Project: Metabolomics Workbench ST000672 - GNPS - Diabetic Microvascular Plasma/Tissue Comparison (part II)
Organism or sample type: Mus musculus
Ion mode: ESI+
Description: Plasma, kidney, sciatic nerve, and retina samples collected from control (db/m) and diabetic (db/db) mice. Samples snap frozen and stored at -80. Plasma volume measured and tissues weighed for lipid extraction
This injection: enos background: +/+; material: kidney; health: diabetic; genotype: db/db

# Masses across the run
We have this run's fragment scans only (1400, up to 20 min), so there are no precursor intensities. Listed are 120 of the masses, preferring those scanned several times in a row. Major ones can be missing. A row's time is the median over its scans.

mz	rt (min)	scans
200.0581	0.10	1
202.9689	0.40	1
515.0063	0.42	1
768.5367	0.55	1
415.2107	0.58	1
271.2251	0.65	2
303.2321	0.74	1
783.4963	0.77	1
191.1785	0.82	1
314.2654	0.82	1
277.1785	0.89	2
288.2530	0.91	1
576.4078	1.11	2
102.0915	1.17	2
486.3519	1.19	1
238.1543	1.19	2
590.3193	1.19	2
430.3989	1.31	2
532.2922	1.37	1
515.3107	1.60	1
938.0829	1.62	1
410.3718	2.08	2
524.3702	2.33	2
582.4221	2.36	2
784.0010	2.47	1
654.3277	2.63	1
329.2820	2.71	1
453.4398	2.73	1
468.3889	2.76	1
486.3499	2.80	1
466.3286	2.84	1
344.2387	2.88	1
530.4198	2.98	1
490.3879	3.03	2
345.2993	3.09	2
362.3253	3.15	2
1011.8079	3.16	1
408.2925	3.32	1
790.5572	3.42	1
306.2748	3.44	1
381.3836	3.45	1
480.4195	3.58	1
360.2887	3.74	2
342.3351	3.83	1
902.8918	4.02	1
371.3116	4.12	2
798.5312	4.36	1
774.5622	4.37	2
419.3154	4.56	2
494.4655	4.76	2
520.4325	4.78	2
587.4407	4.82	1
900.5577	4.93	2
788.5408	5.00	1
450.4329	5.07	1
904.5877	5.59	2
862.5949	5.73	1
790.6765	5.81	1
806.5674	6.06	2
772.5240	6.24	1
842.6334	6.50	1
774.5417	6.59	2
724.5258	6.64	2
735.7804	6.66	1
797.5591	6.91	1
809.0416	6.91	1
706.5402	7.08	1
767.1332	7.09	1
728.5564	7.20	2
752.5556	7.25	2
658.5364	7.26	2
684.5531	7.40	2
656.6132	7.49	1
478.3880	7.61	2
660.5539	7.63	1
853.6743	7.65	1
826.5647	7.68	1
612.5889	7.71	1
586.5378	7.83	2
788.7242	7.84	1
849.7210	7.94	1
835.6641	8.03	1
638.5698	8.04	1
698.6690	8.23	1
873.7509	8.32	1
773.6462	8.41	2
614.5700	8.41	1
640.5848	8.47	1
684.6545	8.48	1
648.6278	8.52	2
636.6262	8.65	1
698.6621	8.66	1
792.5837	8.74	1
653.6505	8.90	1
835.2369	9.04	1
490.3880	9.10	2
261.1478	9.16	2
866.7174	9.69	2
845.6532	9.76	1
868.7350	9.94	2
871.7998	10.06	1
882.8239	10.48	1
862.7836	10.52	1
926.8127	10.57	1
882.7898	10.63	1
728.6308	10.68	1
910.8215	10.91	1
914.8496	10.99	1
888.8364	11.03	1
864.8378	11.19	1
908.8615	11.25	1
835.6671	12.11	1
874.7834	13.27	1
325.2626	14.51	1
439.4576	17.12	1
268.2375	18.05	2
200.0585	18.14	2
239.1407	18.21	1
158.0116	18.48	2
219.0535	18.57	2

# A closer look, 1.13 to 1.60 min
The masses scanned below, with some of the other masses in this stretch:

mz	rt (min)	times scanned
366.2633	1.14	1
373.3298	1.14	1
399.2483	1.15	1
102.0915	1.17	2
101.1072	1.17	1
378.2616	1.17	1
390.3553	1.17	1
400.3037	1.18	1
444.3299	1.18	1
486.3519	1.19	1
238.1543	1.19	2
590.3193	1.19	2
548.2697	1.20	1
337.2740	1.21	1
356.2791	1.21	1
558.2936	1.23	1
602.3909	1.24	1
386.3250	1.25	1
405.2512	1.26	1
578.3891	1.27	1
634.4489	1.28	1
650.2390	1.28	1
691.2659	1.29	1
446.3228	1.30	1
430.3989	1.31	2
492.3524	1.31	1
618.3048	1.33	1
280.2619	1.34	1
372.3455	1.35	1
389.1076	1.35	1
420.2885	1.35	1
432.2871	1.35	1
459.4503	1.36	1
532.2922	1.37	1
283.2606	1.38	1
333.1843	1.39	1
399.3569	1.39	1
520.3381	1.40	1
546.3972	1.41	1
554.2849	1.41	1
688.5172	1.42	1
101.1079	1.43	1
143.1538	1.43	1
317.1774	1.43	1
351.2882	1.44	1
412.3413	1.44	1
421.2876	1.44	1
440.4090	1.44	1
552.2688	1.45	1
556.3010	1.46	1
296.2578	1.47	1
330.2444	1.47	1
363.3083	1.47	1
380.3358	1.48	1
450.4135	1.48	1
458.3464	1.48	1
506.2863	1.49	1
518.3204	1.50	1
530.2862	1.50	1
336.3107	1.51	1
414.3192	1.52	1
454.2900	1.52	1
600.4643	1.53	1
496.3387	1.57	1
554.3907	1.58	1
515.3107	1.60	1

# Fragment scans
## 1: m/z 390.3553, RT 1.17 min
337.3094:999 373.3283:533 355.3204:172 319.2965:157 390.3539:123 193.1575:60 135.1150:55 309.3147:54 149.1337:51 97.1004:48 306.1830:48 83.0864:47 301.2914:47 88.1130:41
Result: Ion C22H48NO4+, likely [M+NH4]+ of C22H44O4; structure open.
Peak formulas, by exact mass: m/z 390.3539 precursor | m/z 355.3204 C22H43O3+ | m/z 337.3094 C22H41O2+ | m/z 309.3147 C21H41O+ | m/z 301.2914 C22H37+ | m/z 193.1575 C13H21O+ | m/z 149.1337 C11H17+ | m/z 97.1004 C7H13+ | m/z 83.0864 C6H11+

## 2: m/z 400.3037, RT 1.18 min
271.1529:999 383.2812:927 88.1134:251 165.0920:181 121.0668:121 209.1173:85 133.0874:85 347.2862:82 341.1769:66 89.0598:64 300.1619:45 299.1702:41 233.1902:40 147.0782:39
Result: Ion formula probably C22H42NO5+. This ion alone may not settle the call.
Peak formulas, by exact mass: m/z 383.2812 C22H39O5+ | m/z 271.1529 C14H23O5+ | m/z 209.1173 C12H17O3+ | m/z 165.0920 C10H13O2+

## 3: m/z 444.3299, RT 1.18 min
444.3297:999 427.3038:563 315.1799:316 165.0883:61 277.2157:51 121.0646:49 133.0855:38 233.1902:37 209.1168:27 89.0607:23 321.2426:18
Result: Likely CC(C)(C)CC(C)(C)c1ccc(OCCOCCOCCOCCOCCO)cc1 (C24H42O6, [M+NH4]+).
Peak formulas, by exact mass: m/z 444.3297 precursor | m/z 427.3038 C24H43O6+ | m/z 315.1799 C16H27O6+ (piece *c1ccc(OCCOCCOCCOCCOCCO)cc1) | m/z 233.1902 C16H25O+ (piece *CCOc1ccc(C(C)(C)CC(C)(C)C)cc1) | m/z 209.1168 C12H17O3+ | m/z 121.0646 C8H9O+
Possible structures for C24H42O6 [M+NH4]+ (probability): 74% CC(C)(C)CC(C)(C)c1ccc(OCCOCCOCCOCCOCCO)cc1 | 5% CCCCCC(C)(C)c1ccc(OCCOCCOCCOCCOCCO)cc1 | 21% none of these

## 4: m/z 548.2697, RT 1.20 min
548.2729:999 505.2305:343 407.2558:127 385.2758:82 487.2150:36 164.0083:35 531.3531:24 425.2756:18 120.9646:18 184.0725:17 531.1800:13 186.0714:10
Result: Ion formula C27H44NNaO7P+; adduct and structure open.
Peak formulas, by exact mass: m/z 548.2729 precursor | m/z 505.2305 C25H39NaO7P+ | m/z 407.2558 C25H36NaO3+ | m/z 385.2758 C25H37O3+ | m/z 164.0083 C2H8NNaO4P+

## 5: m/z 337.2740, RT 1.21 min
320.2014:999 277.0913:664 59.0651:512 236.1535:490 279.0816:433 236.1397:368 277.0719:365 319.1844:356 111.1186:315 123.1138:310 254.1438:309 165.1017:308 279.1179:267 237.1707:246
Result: No confident match or formula.

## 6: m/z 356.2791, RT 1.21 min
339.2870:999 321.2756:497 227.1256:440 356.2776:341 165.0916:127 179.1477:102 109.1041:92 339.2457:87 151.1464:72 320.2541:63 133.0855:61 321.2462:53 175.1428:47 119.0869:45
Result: Ion formula probably C20H38NO4+. This scan alone may not settle the call. Much of the strong signal is not assigned to this ion.

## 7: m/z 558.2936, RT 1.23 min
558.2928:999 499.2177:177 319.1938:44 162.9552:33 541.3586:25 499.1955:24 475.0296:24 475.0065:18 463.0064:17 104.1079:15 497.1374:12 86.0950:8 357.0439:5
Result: Ion formula probably C26H50KNO7P+. This ion alone may not settle the call.

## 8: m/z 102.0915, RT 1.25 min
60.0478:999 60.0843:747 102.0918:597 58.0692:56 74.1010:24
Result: Ion formula probably C5H12NO+.

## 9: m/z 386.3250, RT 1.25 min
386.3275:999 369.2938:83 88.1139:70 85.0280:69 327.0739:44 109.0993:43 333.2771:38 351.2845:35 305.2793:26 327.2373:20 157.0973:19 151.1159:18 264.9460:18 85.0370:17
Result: Ion formula probably C22H44NO4+. This scan alone may not settle the call.

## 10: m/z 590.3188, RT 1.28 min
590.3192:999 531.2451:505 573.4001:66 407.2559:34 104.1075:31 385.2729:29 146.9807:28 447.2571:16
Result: Likely the lipid LPC 22:6 (C30H50NO7P, [M+Na]+).
Peak formulas, by exact mass: m/z 590.3192 precursor | m/z 531.2451 C27H41NaO7P+ | m/z 104.1075 C5H14NO+

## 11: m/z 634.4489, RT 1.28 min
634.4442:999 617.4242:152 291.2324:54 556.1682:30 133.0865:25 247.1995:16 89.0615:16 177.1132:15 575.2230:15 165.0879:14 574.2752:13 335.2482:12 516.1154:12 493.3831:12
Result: Neutral losses: NH3 to 617.4242. By mass alone: 133.0865 C6H13O3+. Commonly read as 133.0865 (polyethylene glycol unit), though other structures fit.

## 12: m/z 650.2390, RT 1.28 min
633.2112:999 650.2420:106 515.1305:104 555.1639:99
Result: Tentative formulas, best first: C26H40N3O16+ 0.25; C38H36NO9+ 0.12.

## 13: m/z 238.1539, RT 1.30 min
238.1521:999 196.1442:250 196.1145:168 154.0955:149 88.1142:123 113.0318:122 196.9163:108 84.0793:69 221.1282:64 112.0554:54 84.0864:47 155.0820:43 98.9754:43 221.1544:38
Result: Neutral losses: NH3 to 221.1282, C2H2O to 196.1442.

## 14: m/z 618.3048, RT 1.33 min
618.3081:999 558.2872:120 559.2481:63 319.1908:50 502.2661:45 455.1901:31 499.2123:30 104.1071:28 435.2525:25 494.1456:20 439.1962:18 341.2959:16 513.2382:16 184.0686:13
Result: Neutral losses: C2H4O2 to 558.2872. By mass alone: 104.1071 C5H14NO+. Commonly read as 104.1071 (choline), though other structures fit.

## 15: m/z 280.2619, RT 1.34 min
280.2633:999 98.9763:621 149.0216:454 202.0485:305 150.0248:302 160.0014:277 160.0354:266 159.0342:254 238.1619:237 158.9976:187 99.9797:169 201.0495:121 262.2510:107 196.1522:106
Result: Ion formula probably C18H34NO+. This scan alone may not settle the call.

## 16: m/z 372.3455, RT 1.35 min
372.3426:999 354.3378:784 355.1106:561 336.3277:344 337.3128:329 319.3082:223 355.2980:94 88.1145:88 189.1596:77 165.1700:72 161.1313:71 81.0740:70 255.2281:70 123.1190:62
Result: Neutral losses: H2O to 354.3378, 2 H2O to 336.3277.

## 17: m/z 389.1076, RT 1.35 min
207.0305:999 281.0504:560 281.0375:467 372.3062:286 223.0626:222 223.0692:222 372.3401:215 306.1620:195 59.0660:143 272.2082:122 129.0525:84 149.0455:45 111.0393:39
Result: Reads as siloxane background ion. This scan alone may not settle the call.

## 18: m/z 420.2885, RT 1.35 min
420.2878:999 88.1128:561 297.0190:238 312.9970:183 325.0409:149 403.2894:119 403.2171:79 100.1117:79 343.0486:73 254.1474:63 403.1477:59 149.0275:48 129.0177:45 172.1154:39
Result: By mass alone: 100.1117 C6H14N+, 88.1128 C5H14N+.

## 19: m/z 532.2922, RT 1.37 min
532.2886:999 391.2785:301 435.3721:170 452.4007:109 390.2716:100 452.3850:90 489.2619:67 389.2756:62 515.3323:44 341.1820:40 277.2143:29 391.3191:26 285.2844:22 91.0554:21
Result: Ion formula probably C26H45NO8P+. The selected precursor is its M+2 isotope peak.

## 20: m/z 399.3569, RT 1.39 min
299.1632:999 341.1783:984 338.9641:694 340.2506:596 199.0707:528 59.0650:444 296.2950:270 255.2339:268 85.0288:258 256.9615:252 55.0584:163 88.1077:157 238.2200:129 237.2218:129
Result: Ion formula probably C23H47N2O3+. This spectrum alone may not be enough to confirm it.

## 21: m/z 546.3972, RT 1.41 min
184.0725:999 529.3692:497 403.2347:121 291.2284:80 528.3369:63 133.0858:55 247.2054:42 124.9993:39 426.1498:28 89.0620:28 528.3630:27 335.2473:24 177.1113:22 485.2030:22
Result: Not annotated.

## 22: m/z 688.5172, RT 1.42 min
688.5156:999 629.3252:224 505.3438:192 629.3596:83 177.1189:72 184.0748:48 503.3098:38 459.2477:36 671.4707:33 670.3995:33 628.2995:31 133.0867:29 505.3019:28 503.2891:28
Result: By mass alone: 133.0867 C6H13O3+.

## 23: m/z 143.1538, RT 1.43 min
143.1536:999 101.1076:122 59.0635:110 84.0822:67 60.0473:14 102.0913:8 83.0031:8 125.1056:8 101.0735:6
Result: Ion C8H19N2+, likely [M+H]+ of C8H18N2; structure open.

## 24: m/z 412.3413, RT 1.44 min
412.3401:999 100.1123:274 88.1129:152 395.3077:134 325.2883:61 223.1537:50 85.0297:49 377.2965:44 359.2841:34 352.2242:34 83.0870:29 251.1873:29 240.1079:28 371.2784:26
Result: By mass alone: 100.1123 C6H14N+, 88.1129 C5H14N+.

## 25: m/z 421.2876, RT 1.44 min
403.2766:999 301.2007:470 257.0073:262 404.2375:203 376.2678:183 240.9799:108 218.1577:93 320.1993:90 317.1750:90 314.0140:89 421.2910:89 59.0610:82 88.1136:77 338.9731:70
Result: Neutral losses: CH3NO to 376.2678. By mass alone: 59.0610 C2H7N2+.

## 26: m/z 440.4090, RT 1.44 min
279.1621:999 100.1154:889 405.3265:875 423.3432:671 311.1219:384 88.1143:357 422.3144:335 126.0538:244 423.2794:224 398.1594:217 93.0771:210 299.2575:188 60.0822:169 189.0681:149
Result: Unknown.

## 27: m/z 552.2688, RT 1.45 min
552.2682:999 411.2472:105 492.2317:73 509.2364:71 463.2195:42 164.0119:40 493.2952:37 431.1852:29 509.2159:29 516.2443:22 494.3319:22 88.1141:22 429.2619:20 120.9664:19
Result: Ion formula probably C26H44NNaO8P+. This scan alone may not settle the call.

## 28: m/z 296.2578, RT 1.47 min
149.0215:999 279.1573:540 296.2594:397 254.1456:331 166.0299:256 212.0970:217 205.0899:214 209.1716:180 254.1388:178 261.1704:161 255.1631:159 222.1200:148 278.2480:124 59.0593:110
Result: Ion formula probably C18H34NO2+.

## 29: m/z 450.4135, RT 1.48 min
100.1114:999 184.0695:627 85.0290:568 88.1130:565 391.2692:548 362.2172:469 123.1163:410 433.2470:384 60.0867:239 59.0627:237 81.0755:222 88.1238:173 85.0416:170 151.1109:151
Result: By mass alone: 123.1163 C9H15+, 100.1114 C6H14N+, 88.1130 C5H14N+, 85.0290 C4H5O2+.

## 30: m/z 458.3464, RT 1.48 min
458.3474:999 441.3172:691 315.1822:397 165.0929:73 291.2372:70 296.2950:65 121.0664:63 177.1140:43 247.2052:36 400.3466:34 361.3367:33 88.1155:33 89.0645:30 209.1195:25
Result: Ion formula probably C25H48NO6+. This ion alone may not settle the call.

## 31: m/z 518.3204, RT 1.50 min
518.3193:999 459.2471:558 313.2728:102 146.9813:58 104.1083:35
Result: Ion formula C24H50NNaO7P+; adduct and structure open.
Peak formulas, by exact mass: m/z 518.3193 precursor | m/z 459.2471 C21H41NaO7P+ | m/z 313.2728 C19H37O3+ | m/z 146.9813 C2H5NaO4P+

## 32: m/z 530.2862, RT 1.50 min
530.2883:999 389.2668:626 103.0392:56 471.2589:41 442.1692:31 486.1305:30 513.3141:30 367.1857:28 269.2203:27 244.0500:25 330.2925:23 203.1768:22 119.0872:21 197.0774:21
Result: Ion formula probably C26H45NO8P+. This scan alone may not settle the call.
Peak formulas, by exact mass: m/z 530.2883 precursor | m/z 389.2668 C24H37O4+ | m/z 103.0392 C4H7O3+

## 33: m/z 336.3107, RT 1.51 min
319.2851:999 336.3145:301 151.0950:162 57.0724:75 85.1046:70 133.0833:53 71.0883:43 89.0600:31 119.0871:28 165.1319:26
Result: Ion formula probably C18H42NO4+. This spectrum alone may not be enough to confirm it.
Peak formulas, by exact mass: m/z 336.3145 precursor | m/z 319.2851 C18H39O4+
Possible structures for C18H38O4 [M+NH4]+ (probability): 43% Triethylene Glycol Monododecyl Ether, CCCCCCCCCCCCOCCOCCOCCO | 57% none of these

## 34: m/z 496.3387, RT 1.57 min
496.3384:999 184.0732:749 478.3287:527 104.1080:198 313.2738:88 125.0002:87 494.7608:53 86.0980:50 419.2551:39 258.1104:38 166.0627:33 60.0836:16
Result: Level 3: LPC 16:0 | C24H50NO7P | [M+H]+.
Peak formulas, by exact mass: m/z 496.3384 precursor | m/z 478.3287 C24H49NO6P+ | m/z 419.2551 C21H40O6P+ | m/z 313.2738 C19H37O3+ | m/z 258.1104 C8H21NO6P+ | m/z 184.0732 C5H15NO4P+ | m/z 166.0627 C5H13NO3P+ | m/z 125.0002 C2H6O4P+ | m/z 104.1080 C5H14NO+

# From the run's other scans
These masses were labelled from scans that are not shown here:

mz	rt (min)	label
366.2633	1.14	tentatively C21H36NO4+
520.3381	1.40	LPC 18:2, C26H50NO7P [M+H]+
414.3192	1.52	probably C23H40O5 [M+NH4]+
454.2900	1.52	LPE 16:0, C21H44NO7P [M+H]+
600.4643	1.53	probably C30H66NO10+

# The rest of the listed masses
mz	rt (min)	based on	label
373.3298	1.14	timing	probably [M+H]+ of the molecule that gives 390.3553 (C22H44O4)
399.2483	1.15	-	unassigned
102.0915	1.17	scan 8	tentatively C5H12NO+
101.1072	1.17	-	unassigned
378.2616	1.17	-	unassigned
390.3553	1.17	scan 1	probably C22H44O4 [M+NH4]+
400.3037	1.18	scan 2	tentatively C22H42NO5+
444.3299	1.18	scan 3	likely CC(C)(C)CC(C)(C)c1ccc(OCCOCCOCCOCCOCCO)cc1, C24H42O6 [M+NH4]+, usually a lab contaminant
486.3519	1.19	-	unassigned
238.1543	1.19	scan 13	unassigned
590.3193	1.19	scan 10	likely LPC 22:6, C30H50NO7P [M+Na]+
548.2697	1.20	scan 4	C27H44NNaO7P+
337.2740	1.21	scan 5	unassigned
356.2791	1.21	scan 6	tentatively C20H38NO4+ (the spectrum may be mixed)
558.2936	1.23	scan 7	tentatively C26H50KNO7P+
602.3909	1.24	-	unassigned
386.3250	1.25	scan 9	tentatively C22H44NO4+
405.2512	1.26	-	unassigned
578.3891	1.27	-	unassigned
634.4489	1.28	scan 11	unassigned
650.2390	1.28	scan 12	unassigned
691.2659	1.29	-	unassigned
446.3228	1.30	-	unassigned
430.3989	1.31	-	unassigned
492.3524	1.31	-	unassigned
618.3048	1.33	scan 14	unassigned
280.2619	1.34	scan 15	tentatively C18H34NO+
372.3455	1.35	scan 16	unassigned
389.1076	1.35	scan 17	probably a siloxane background ion
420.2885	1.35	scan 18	unassigned
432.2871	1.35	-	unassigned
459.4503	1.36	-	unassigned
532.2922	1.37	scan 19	perhaps an isotope peak of C26H45NO8P+
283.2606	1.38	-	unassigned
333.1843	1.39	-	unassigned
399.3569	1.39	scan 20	tentatively C23H47N2O3+
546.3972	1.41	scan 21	unassigned
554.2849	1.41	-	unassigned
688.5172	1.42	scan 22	unassigned
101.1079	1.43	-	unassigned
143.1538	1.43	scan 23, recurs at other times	probably C8H18N2 [M+H]+ (perhaps background, or a peak's tail)
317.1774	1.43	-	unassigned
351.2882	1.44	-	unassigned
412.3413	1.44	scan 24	unassigned
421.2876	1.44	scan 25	unassigned
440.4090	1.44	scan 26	unassigned
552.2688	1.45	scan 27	tentatively C26H44NNaO8P+
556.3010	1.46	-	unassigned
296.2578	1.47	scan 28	tentatively C18H34NO2+
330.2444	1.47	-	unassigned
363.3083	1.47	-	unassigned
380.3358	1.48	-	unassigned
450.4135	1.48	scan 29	unassigned
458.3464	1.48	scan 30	tentatively C25H48NO6+
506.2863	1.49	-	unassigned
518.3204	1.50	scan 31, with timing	probably [M+Na]+ of the molecule that gives 496.3387 (LPC 16:0)
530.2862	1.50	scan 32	tentatively C26H45NO8P+
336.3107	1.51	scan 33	tentatively C18H42NO4+
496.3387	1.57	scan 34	LPC 16:0, C24H50NO7P [M+H]+
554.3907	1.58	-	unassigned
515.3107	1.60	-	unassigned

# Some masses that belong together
- At 1.17 min, 2 masses probably come from one molecule, C22H44O4: 390.3553 [M+NH4]+ and 373.3298 [M+H]+.
- At 1.57 min, 2 masses probably come from one molecule, LPC 16:0 (C24H50NO7P): 496.3387 [M+H]+ and 518.3204 [M+Na]+.